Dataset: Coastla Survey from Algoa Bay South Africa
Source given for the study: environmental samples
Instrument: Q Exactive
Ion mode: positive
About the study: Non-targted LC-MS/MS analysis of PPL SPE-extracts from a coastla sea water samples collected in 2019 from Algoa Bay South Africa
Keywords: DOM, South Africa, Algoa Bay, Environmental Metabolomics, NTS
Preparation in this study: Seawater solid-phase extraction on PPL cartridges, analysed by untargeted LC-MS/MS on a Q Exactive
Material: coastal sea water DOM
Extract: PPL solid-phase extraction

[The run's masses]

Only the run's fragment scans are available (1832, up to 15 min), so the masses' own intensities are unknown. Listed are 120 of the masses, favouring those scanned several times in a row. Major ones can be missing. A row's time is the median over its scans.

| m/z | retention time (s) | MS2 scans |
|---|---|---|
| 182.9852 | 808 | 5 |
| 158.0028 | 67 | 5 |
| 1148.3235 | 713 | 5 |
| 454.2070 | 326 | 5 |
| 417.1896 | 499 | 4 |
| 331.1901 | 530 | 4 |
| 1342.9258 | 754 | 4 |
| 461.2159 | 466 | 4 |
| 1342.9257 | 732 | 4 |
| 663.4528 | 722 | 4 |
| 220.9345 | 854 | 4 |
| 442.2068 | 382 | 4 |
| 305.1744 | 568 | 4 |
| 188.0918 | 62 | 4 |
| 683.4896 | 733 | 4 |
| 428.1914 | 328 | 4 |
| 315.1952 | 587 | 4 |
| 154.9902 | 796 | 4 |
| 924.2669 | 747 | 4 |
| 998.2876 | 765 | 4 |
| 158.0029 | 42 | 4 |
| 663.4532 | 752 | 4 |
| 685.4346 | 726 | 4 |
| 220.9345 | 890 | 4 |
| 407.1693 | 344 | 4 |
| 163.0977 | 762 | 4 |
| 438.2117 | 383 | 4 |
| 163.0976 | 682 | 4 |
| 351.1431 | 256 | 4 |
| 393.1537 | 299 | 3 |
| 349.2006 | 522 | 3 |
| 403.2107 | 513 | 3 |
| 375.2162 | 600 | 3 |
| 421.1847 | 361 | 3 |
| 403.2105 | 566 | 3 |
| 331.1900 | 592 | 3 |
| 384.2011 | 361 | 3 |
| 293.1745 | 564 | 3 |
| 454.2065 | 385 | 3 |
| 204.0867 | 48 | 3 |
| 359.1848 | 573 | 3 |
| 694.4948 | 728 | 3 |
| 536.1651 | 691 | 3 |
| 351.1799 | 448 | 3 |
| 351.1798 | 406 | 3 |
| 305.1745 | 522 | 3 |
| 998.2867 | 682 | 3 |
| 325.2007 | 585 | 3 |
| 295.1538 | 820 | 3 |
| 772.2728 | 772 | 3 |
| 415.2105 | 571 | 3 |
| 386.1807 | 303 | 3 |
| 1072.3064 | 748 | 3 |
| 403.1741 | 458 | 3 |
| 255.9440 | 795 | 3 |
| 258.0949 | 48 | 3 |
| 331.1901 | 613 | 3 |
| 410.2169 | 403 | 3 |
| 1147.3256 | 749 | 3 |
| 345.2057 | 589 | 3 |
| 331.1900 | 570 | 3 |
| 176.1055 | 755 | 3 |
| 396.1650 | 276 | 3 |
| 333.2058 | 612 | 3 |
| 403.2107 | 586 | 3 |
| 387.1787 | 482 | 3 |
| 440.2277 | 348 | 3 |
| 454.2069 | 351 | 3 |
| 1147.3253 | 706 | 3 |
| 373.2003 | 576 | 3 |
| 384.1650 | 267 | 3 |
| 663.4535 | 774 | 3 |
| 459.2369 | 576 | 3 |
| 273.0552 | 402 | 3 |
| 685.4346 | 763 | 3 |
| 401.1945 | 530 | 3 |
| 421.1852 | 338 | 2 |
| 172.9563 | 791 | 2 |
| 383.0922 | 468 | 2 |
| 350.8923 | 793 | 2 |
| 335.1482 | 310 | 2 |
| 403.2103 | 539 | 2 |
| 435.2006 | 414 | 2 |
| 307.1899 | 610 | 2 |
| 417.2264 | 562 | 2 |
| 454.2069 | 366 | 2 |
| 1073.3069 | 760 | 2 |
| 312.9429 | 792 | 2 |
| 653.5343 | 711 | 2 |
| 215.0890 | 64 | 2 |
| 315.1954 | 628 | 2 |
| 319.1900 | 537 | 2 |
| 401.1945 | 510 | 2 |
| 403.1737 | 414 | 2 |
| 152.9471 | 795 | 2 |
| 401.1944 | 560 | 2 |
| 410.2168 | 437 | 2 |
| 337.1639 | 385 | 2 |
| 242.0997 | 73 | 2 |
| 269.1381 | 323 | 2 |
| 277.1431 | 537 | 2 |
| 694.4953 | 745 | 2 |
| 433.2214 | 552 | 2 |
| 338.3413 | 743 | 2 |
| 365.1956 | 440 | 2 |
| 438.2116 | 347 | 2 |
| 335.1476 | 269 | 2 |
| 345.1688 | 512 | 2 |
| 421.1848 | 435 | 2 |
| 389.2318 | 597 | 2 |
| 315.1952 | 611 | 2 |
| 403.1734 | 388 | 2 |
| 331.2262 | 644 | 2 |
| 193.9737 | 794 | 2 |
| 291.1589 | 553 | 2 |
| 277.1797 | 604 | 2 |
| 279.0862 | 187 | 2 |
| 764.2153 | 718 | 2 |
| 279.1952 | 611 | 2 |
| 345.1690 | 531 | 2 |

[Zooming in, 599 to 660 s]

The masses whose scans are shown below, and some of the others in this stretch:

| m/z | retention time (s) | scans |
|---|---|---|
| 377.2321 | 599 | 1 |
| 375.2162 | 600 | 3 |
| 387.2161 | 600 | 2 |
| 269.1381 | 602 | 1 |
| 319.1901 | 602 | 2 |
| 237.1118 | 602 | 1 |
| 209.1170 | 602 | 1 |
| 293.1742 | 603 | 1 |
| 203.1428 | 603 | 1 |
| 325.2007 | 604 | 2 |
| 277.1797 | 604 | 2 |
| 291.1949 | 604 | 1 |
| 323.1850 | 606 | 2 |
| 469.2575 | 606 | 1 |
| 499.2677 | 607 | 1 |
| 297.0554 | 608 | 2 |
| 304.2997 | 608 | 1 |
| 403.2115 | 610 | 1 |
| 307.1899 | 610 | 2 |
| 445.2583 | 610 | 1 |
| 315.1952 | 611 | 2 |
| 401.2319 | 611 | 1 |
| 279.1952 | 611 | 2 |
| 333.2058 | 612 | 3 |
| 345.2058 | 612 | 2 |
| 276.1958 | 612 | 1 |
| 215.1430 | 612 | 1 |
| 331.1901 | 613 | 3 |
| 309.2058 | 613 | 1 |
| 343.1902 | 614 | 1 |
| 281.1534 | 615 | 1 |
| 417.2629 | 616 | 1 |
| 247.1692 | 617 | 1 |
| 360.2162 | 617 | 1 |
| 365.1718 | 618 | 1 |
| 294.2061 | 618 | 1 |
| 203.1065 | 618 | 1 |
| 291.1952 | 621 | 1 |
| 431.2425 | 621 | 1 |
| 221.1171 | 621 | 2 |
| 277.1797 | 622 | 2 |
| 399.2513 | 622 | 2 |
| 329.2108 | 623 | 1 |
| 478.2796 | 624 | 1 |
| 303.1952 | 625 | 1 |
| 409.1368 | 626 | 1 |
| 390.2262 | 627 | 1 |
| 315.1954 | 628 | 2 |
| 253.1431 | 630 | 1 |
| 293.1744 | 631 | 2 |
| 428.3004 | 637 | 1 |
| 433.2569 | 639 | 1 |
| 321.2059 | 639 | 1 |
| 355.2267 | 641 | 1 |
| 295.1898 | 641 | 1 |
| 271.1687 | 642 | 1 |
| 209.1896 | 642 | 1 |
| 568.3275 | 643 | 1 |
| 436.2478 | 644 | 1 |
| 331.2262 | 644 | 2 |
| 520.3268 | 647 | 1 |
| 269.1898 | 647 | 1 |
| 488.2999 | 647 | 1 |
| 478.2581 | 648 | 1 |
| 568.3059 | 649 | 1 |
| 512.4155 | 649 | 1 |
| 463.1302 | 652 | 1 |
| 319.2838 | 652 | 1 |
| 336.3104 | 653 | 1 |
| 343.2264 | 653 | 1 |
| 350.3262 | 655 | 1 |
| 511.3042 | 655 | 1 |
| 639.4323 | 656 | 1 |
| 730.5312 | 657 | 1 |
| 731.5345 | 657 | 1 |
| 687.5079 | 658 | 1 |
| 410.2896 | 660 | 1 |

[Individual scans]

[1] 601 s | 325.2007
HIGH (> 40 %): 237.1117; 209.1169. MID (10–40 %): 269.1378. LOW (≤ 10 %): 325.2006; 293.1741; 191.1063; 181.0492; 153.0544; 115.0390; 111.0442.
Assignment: Ion C18H29O5+, likely [M+H]+ of C18H28O5; structure open. Estimated probability 0.84.
Peaks: 111.0442: C6H7O2+; 153.0544: C8H9O3+; 181.0492: C9H9O4+; 191.1063: C12H15O2+; 209.1169: C12H17O3+; 237.1117: C13H17O4+ (C5H12O lost); 325.2006: precursor

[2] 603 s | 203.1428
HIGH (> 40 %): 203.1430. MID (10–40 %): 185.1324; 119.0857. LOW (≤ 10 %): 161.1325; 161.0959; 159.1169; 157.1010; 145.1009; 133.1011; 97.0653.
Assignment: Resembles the [M+H-2H2O]+ spectrum of Dihydrojasmonic Acid (CCCCCC1C(=O)CCC1CC(=O)O, m/z 177.1274); the precursor differs by +C2H2. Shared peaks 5, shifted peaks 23. Ion formula C14H19O+. Suggests C2H2 more (two carbons and a double bond). Treat the relationship as a lead only.
Peaks: 97.0653: C6H9O+; 119.0857: C9H11+ (C5H8O lost); 157.1010: C12H13+ (C2H6O lost); 161.0959: C11H13O+ (C3H6 lost); 161.1325: C12H17+ (C2H2O lost); 185.1324: C14H17+ (H2O lost); 203.1430: precursor

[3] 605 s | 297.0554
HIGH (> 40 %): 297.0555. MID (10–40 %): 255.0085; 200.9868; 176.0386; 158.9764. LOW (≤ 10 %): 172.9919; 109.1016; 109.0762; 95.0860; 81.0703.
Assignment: imazalil, C=CCOC(Cn1ccnc1)c1ccc(Cl)cc1Cl or a close isomer (C14H14Cl2N2O, [M+H]+). Estimated probability 0.98. Class: Benzene and substituted derivatives.
Peaks: 81.0703: C6H9+; 95.0860: C7H11+; 109.0762: C6H9N2+; 109.1016: C8H13+; 158.9764: C7H5Cl2+; 172.9919: C8H7Cl2+; 176.0386: C11H9Cl+•; 200.9868: C9H7Cl2O+ (C5H8N2 lost); 255.0085: C11H9Cl2N2O+ (C3H6 lost); 297.0555: precursor
Structure candidates for C14H14Cl2N2O [M+H]+, most likely first: imazalil, C=CCOC(Cn1ccnc1)c1ccc(Cl)cc1Cl: 47%; not listed: 53%

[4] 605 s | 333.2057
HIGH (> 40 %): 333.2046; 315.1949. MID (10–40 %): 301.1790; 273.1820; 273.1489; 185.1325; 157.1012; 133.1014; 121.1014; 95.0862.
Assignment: Ion formula C20H29O4+; adduct and structure open. Estimated probability 0.99.
Peaks: 95.0862: C7H11+; 157.1012: C12H13+; 185.1325: C14H17+; 273.1489: C17H21O3+ (C3H8O lost); 315.1949: C20H27O3+ (H2O lost); 333.2046: precursor

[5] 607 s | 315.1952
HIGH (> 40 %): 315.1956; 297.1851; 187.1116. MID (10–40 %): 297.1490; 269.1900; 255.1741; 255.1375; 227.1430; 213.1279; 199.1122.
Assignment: Ion formula C20H27O3+; adduct and structure open. Estimated probability 1.00.
Peaks: 187.1116: C13H15O+; 199.1122: C14H15O+; 213.1279: C15H17O+; 227.1430: C16H19O+ (C4H8O2 lost); 255.1375: C17H19O2+ (C3H8O lost); 255.1741: C18H23O+ (C2H4O2 lost); 269.1900: C19H25O+ (CH2O2 lost); 297.1851: C20H25O2+ (H2O lost); 315.1956: precursor

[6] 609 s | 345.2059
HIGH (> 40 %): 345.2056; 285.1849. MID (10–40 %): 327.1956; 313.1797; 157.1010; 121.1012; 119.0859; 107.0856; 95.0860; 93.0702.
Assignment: Ion formula C21H29O4+; adduct and structure open. Estimated probability 1.00.
Peaks: 93.0702: C7H9+; 95.0860: C7H11+; 107.0856: C8H11+; 119.0859: C9H11+; 157.1010: C12H13+; 285.1849: C19H25O2+ (C2H4O2 lost); 313.1797: C20H25O3+ (CH4O lost); 327.1956: C21H27O3+ (H2O lost); 345.2056: precursor

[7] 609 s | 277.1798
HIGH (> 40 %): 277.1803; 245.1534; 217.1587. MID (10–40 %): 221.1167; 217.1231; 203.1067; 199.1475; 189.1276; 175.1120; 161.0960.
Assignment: Ion formula C17H25O3+; adduct and structure open. Estimated probability 1.00.
Peaks: 161.0960: C11H13O+; 175.1120: C12H15O+; 189.1276: C13H17O+ (C4H8O2 lost); 199.1475: C15H19+ (C2H6O3 lost); 203.1067: C13H15O2+ (C4H10O lost); 217.1231: C14H17O2+ (C3H8O lost); 217.1587: C15H21O+ (C2H4O2 lost); 221.1167: C13H17O3+ (C4H8 lost); 245.1534: C16H21O2+ (CH4O lost); 277.1803: precursor

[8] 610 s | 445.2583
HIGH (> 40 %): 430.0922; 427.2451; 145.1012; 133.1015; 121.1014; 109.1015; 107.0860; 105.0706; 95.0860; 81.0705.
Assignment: Best ion formula, uncertain: C26H37O6+. Estimated probability 0.79.
Peaks: 81.0705: C6H9+; 95.0860: C7H11+; 105.0706: C8H9+; 107.0860: C8H11+; 109.1015: C8H13+

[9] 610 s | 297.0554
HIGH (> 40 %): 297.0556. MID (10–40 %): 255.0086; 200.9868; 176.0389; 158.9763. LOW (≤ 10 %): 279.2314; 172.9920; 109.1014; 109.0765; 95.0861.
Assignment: imazalil, C=CCOC(Cn1ccnc1)c1ccc(Cl)cc1Cl or a close isomer (C14H14Cl2N2O, [M+H]+). Estimated probability 0.98.
Peaks: 95.0861: C7H11+; 109.0765: C6H9N2+; 109.1014: C8H13+; 158.9763: C7H5Cl2+; 172.9920: C8H7Cl2+; 176.0389: C11H9Cl+•; 200.9868: C9H7Cl2O+ (C5H8N2 lost); 255.0086: C11H9Cl2N2O+ (C3H6 lost); 297.0556: precursor
Structure candidates for C14H14Cl2N2O [M+H]+, most likely first: imazalil, C=CCOC(Cn1ccnc1)c1ccc(Cl)cc1Cl: 47%; not listed: 53%

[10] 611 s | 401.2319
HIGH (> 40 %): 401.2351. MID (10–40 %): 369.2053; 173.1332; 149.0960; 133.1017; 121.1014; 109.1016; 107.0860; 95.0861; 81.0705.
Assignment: Ion formula C24H33O5+; adduct and structure open. Estimated probability 1.00.
Peaks: 81.0705: C6H9+; 95.0861: C7H11+; 107.0860: C8H11+; 109.1016: C8H13+; 149.0960: C10H13O+; 173.1332: C13H17+; 369.2053: C23H29O4+ (CH4O lost); 401.2351: precursor

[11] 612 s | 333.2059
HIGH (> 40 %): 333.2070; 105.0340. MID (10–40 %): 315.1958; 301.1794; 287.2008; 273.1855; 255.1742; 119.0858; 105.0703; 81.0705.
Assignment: Ion formula C20H29O4+; adduct and structure open. Estimated probability 1.00.
Peaks: 81.0705: C6H9+; 105.0340: C7H5O+; 105.0703: C8H9+; 119.0858: C9H11+; 255.1742: C18H23O+ (C2H6O3 lost); 273.1855: C18H25O2+ (C2H4O2 lost); 287.2008: C19H27O2+ (CH2O2 lost); 301.1794: C19H25O3+ (CH4O lost); 315.1958: C20H27O3+ (H2O lost); 333.2070: precursor

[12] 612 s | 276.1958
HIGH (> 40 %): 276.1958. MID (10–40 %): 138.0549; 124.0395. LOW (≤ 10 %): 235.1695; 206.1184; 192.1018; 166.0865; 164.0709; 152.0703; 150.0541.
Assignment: Ion C17H26NO2+, likely [M+H]+ of C17H25NO2; structure open. Estimated probability 0.89.
Peaks: 124.0395: C6H6NO2+; 138.0549: C7H8NO2+; 152.0703: C8H10NO2+; 164.0709: C9H10NO2+; 166.0865: C9H12NO2+; 192.1018: C11H14NO2+ (C6H12 lost); 206.1184: C12H16NO2+ (C5H10 lost); 235.1695: C15H23O2+ (C2H3N lost); 276.1958: precursor
Structure candidates for C17H25NO2 [M+H]+, most likely first: CCC1Oc2cc[nH]c(=O)c2C2C(C)CC(C)CC12C: 20%; CC1CC(C)C2c3c(ccn(O)c3=O)CC(C)C2(C)C1: 9%; not listed: 71%

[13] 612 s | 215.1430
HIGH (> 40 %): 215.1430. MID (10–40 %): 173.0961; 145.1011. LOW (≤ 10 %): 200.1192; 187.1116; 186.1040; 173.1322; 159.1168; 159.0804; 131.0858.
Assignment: Ion formula C15H19O+; adduct and structure open. Estimated probability 1.00.
Peaks: 131.0858: C10H11+ (C5H8O lost); 159.0804: C11H11O+ (C4H8 lost); 173.0961: C12H13O+ (C3H6 lost); 173.1322: C13H17+ (C2H2O lost); 186.1040: C13H14O+•; 187.1116: C13H15O+ (C2H4 lost); 200.1192: C14H16O+•; 215.1430: precursor

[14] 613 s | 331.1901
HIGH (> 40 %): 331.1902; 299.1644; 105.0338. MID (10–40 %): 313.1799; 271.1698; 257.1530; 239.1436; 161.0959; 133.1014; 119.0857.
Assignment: Ion formula C20H27O4+; adduct and structure open. Estimated probability 0.99.
Peaks: 105.0338: C7H5O+; 119.0857: C9H11+; 161.0959: C11H13O+; 239.1436: C17H19O+ (C3H8O3 lost); 271.1698: C18H23O2+ (C2H4O2 lost); 299.1644: C19H23O3+ (CH4O lost); 313.1799: C20H25O3+ (H2O lost); 331.1902: precursor

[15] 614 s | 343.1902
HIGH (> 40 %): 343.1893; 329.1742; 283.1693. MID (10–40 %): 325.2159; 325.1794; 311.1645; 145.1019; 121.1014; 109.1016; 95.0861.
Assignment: Ion formula C21H27O4+; adduct and structure open. Estimated probability 1.00.
Peaks: 95.0861: C7H11+; 109.1016: C8H13+; 283.1693: C19H23O2+ (C2H4O2 lost); 311.1645: C20H23O3+ (CH4O lost); 325.1794: C21H25O3+ (H2O lost); 329.1742: C20H25O4+ (CH2 lost); 343.1893: precursor

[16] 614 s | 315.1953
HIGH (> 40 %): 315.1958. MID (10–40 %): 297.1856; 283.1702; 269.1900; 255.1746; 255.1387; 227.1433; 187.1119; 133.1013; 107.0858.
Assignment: Ion formula C20H27O3+; adduct and structure open. Estimated probability 1.00.
Peaks: 107.0858: C8H11+; 187.1119: C13H15O+; 227.1433: C16H19O+ (C4H8O2 lost); 255.1387: C17H19O2+ (C3H8O lost); 255.1746: C18H23O+ (C2H4O2 lost); 269.1900: C19H25O+ (CH2O2 lost); 283.1702: C19H23O2+ (CH4O lost); 297.1856: C20H25O2+ (H2O lost); 315.1958: precursor

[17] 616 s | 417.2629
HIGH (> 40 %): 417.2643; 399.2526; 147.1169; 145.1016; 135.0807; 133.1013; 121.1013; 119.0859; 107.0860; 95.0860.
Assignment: Ion formula C25H37O5+; adduct and structure open. Estimated probability 0.98.
Peaks: 95.0860: C7H11+; 107.0860: C8H11+; 119.0859: C9H11+; 147.1169: C11H15+; 399.2526: C25H35O4+ (H2O lost); 417.2643: precursor

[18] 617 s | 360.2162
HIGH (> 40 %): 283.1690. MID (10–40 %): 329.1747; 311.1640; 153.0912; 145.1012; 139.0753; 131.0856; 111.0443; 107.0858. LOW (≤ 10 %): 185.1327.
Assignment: Ion formula C21H30NO4+; adduct and structure open. Estimated probability 0.94.
Peaks: 107.0858: C8H11+; 111.0443: C6H7O2+; 131.0856: C10H11+; 139.0753: C8H11O2+; 153.0912: C9H13O2+; 185.1327: C14H17+; 283.1690: C19H23O2+ (C2H7NO2 lost); 311.1640: C20H23O3+; 329.1747: C20H25O4+ (CH5N lost)

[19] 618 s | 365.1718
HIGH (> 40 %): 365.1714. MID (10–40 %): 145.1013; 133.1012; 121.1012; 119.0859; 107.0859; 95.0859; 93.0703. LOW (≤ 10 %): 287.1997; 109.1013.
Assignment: Ion C21H26NaO4+, likely [M+Na]+ of C21H26O4; structure open. Another ion of the same compound would help confirm this. Estimated probability 0.77.
Peaks: 93.0703: C7H9+; 95.0859: C7H11+; 107.0859: C8H11+; 109.1013: C8H13+; 119.0859: C9H11+; 365.1714: precursor

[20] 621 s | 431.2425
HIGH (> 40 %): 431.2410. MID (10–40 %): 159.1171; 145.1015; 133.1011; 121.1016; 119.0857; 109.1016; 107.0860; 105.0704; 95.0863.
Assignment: Ion C25H35O6+, likely [M+H]+ of C25H34O6; structure open. Estimated probability 0.82.
Peaks: 95.0863: C7H11+; 105.0704: C8H9+; 107.0860: C8H11+; 109.1016: C8H13+; 119.0857: C9H11+; 431.2410: precursor

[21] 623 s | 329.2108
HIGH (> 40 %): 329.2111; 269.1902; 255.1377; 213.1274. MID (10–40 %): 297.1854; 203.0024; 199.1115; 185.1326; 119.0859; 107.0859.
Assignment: Ion formula C21H29O3+; adduct and structure open. Estimated probability 1.00.
Peaks: 107.0859: C8H11+; 119.0859: C9H11+; 185.1326: C14H17+; 199.1115: C14H15O+; 213.1274: C15H17O+; 255.1377: C17H19O2+ (C4H10O lost); 269.1902: C19H25O+ (C2H4O2 lost); 297.1854: C20H25O2+ (CH4O lost); 329.2111: precursor

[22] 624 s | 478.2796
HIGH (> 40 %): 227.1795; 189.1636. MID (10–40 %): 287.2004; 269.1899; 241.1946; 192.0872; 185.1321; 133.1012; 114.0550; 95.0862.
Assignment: Ion formula C26H40NO7+; adduct and structure open. Estimated probability 0.98.
Peaks: 95.0862: C7H11+; 114.0550: C5H8NO2+; 185.1321: C14H17+; 189.1636: C14H21+; 192.0872: C7H14NO5+; 227.1795: C17H23+; 241.1946: C18H25+; 269.1899: C19H25O+; 287.2004: C19H27O2+

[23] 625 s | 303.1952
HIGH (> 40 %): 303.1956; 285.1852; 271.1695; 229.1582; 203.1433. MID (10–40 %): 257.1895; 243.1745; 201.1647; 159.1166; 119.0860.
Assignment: Ion formula C19H27O3+; adduct and structure open. Estimated probability 0.99.
Peaks: 119.0860: C9H11+; 201.1647: C15H21+; 203.1433: C14H19O+; 229.1582: C16H21O+ (C3H6O2 lost); 243.1745: C17H23O+ (C2H4O2 lost); 257.1895: C18H25O+ (CH2O2 lost); 271.1695: C18H23O2+ (CH4O lost); 285.1852: C19H25O2+ (H2O lost); 303.1956: precursor

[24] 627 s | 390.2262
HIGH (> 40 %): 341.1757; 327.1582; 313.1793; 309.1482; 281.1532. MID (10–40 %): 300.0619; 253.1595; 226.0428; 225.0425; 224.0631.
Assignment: No annotation.

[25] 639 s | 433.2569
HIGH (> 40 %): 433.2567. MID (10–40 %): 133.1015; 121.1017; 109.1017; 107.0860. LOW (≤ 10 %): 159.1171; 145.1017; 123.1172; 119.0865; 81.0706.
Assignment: Ion formula C25H37O6+; adduct and structure open. Estimated probability 0.98.
Peaks: 81.0706: C6H9+; 107.0860: C8H11+; 109.1017: C8H13+; 119.0865: C9H11+; 123.1172: C9H15+; 433.2567: precursor

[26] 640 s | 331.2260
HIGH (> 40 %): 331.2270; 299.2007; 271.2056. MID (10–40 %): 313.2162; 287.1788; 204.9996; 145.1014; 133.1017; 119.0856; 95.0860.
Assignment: Ion formula C21H31O3+; adduct and structure open. Estimated probability 1.00.
Peaks: 95.0860: C7H11+; 119.0856: C9H11+; 271.2056: C19H27O+ (C2H4O2 lost); 299.2007: C20H27O2+ (CH4O lost); 313.2162: C21H29O2+ (H2O lost); 331.2270: precursor

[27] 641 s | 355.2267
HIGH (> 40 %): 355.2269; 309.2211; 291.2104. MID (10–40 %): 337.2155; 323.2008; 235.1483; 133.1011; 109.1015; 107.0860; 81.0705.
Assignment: Ion formula C23H31O3+; adduct and structure open. Estimated probability 1.00.
Peaks: 81.0705: C6H9+; 107.0860: C8H11+; 109.1015: C8H13+; 235.1483: C18H19+; 291.2104: C22H27+ (CH2O2 + H2O lost); 309.2211: C22H29O+ (CH2O2 lost); 323.2008: C22H27O2+ (CH4O lost); 337.2155: C23H29O2+ (H2O lost); 355.2269: precursor

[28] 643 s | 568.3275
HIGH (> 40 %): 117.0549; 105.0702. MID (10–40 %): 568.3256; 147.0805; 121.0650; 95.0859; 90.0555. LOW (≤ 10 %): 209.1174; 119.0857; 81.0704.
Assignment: Small ions: 121.0650 C8H9O+, 119.0857 C9H11+, 117.0549 C5H9O3+, 105.0702 C8H9+, 95.0859 C7H11+, 90.0555 C3H8NO2+, 81.0704 C6H9+.

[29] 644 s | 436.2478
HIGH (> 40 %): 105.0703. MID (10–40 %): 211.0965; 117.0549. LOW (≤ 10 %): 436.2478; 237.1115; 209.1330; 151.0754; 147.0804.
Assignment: Ion formula C27H34NO4+; adduct and structure open. Estimated probability 0.96. Class: Benzene and substituted derivatives.
Peaks: 105.0703: C8H9+; 117.0549: C5H9O3+; 211.0965: C11H15O4+; 436.2478: precursor

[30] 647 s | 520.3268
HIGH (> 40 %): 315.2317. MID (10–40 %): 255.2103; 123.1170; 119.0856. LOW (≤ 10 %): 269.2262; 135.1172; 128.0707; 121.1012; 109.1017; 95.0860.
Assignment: Best ion formula, uncertain: C29H46NO7+. Estimated probability 0.88.
Peaks: 95.0860: C7H11+; 109.1017: C8H13+; 119.0856: C9H11+; 123.1170: C9H15+; 135.1172: C10H15+; 255.2103: C19H27+; 269.2262: C20H29+; 315.2317: C21H31O2+

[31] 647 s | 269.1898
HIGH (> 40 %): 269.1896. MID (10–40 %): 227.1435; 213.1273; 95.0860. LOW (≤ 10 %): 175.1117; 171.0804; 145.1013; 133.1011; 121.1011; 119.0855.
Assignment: Ion formula C19H25O+; adduct and structure open. Estimated probability 1.00.
Peaks: 95.0860: C7H11+; 119.0855: C9H11+; 171.0804: C12H11O+ (C7H14 lost); 175.1117: C12H15O+ (C7H10 lost); 213.1273: C15H17O+ (C4H8 lost); 227.1435: C16H19O+ (C3H6 lost); 269.1896: precursor

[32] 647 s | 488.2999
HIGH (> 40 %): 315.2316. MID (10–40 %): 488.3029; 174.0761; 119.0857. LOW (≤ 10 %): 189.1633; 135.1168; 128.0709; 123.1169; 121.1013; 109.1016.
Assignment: Ion formula C28H42NO6+; adduct and structure open. Estimated probability 0.94.
Peaks: 109.1016: C8H13+; 119.0857: C9H11+; 123.1169: C9H15+; 128.0709: C6H10NO2+; 135.1168: C10H15+; 174.0761: C7H12NO4+; 189.1633: C14H21+; 315.2316: C21H31O2+; 488.3029: precursor

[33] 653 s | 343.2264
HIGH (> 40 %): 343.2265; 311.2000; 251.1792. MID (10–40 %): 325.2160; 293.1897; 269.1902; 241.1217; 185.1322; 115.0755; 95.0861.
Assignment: Ion formula C22H31O3+; adduct and structure open. Estimated probability 1.00.
Peaks: 95.0861: C7H11+; 115.0755: C6H11O2+; 185.1322: C14H17+; 241.1217: C16H17O2+; 251.1792: C19H23+ (C3H8O3 lost); 269.1902: C19H25O+ (C3H6O2 lost); 293.1897: C21H25O+; 311.2000: C21H27O2+ (CH4O lost); 325.2160: C22H29O2+ (H2O lost); 343.2265: precursor

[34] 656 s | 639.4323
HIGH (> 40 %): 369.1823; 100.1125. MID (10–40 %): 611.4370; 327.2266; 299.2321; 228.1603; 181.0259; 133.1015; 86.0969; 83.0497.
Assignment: Ion C33H59N4O8+, likely [M+H]+ of C33H58N4O8; structure open. Estimated probability 0.95. Class: Peptidomimetics.
Peaks: 83.0497: C5H7O+; 86.0969: C5H12N+; 100.1125: C6H14N+; 228.1603: C12H22NO3+; 611.4370: C32H59N4O7+ (CO lost)
Structure candidates for C33H58N4O8 [M+H]+, most likely first: Sporidesmolide-I, CC(C)CC1N=C(O)C(C(C)C)N=C(O)C(C(C)C)OC(=O)C(CC(C)C)N(C)C(=O)C(C(C)C)N=C(O)C(C(C)C)OC1=O: 7%; CC(C)CC1NC(=O)C(C(C)C)NC(=O)CC(C)COC(=O)C(CC(C)C)N(C)C(=O)C(C(C)C)NC(=O)C(C(C)C)OC1=O: 6%; not listed: 87%

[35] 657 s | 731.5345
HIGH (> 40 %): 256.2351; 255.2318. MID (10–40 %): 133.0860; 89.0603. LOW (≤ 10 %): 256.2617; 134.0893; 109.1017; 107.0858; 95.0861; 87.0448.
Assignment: Tentatively CCCCCCCCCCCCCC(=O)OCCOCCOCCOCCOCCOCCOCCOCCOCCOCCOCCO or a related isomer (C36H72O13, [M+NH4]+). Estimated probability 0.65. Class: Fatty Acyls. What was isolated is the M+1 isotope of that ion.

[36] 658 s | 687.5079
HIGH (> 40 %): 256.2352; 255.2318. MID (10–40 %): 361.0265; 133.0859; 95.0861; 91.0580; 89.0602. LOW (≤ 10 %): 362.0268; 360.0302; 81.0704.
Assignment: Small ions: 95.0861 C7H11+, 89.0602 C4H9O2+, 81.0704 C6H9+.

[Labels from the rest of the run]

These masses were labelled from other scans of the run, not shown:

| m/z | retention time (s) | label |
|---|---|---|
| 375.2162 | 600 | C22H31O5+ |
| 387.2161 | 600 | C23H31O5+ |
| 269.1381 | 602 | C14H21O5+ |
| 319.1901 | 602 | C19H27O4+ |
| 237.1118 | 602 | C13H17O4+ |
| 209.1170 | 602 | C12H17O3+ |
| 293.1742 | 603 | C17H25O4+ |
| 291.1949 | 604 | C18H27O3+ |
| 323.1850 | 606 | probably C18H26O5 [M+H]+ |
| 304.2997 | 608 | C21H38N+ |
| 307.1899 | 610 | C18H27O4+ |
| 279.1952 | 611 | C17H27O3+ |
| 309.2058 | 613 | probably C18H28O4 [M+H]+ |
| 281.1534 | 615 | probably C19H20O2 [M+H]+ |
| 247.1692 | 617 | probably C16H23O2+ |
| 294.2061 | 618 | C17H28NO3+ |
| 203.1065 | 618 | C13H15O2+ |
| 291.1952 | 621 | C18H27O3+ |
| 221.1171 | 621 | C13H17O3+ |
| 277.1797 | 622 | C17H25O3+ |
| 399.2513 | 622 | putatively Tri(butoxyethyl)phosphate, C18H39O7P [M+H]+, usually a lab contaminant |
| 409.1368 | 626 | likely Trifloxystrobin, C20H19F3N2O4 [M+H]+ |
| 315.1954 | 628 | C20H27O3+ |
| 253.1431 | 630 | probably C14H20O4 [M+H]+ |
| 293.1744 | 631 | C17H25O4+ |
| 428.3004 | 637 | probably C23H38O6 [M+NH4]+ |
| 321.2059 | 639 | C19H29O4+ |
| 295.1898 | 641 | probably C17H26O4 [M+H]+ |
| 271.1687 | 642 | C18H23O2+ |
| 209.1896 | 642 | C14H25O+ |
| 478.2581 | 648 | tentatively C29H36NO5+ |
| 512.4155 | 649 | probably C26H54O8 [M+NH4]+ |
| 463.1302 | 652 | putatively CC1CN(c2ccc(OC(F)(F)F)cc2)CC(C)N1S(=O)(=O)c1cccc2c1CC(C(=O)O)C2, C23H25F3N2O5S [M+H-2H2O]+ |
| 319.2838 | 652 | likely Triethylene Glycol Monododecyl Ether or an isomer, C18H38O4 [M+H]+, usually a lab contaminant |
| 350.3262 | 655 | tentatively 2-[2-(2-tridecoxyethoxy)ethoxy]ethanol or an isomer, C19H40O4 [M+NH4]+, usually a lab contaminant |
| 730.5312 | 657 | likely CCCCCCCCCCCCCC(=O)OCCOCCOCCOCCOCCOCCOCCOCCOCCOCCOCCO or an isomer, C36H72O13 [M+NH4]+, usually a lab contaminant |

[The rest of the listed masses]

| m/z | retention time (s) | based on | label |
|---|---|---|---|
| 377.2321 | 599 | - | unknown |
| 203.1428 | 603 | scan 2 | C14H19O+ |
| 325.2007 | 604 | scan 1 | probably C18H28O5 [M+H]+ |
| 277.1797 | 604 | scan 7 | C17H25O3+ |
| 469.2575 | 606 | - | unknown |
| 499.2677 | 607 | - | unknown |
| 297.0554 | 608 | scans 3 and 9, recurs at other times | imazalil or an isomer, C14H14Cl2N2O [M+H]+ (perhaps background, or a peak's tail) |
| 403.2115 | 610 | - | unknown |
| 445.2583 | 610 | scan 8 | tentatively C26H37O6+ |
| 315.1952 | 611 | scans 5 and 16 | C20H27O3+ |
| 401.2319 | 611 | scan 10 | C24H33O5+ |
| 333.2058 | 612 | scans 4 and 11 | C20H29O4+ |
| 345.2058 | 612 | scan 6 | C21H29O4+ |
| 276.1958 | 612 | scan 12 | probably C17H25NO2 [M+H]+ |
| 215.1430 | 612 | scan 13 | C15H19O+ |
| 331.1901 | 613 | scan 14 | C20H27O4+ |
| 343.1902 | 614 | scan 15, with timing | probably [M+H]+ of the molecule that gives 365.1718 (C21H26O4) |
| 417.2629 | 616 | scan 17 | C25H37O5+ |
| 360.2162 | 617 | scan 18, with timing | probably [M+NH4]+ of the molecule that gives 365.1718 (C21H26O4) |
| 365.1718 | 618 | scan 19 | probably C21H26O4 [M+Na]+ |
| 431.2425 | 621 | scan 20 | probably C25H34O6 [M+H]+ |
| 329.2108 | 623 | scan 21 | C21H29O3+ |
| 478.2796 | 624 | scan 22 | C26H40NO7+ |
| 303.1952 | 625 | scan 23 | C19H27O3+ |
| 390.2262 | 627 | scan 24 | unknown |
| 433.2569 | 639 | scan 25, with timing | C25H37O6+, though it may just be [M+Na]+ of the molecule that gives 428.3004 (C23H38O6) |
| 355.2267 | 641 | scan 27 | C23H31O3+ |
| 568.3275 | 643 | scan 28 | unknown |
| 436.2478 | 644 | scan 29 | C27H34NO4+ |
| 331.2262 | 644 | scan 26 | C21H31O3+ |
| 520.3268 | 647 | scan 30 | tentatively C29H46NO7+ |
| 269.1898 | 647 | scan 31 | C19H25O+ |
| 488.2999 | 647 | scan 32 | C28H42NO6+ |
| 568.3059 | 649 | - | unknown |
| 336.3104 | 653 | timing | probably [M+NH4]+ of the molecule that gives 319.2838 (likely Triethylene Glycol Monododecyl Ether or an isomer), usually a lab contaminant |
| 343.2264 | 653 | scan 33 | C22H31O3+ |
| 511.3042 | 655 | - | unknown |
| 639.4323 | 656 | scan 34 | probably C33H58N4O8 [M+H]+ |
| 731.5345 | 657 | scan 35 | perhaps an isotope peak of C36H76NO13+ |
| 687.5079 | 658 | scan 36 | unknown |
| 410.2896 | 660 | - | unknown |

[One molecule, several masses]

- At 618 s, 3 masses probably come from one molecule, C21H26O4: 365.1718 [M+Na]+, 343.1902 [M+H]+ and 360.2162 [M+NH4]+.
- At 652 s, 2 masses probably come from one molecule, likely Triethylene Glycol Monododecyl Ether or an isomer (C18H38O4), usually a lab contaminant: 319.2838 [M+H]+ and 336.3104 [M+NH4]+.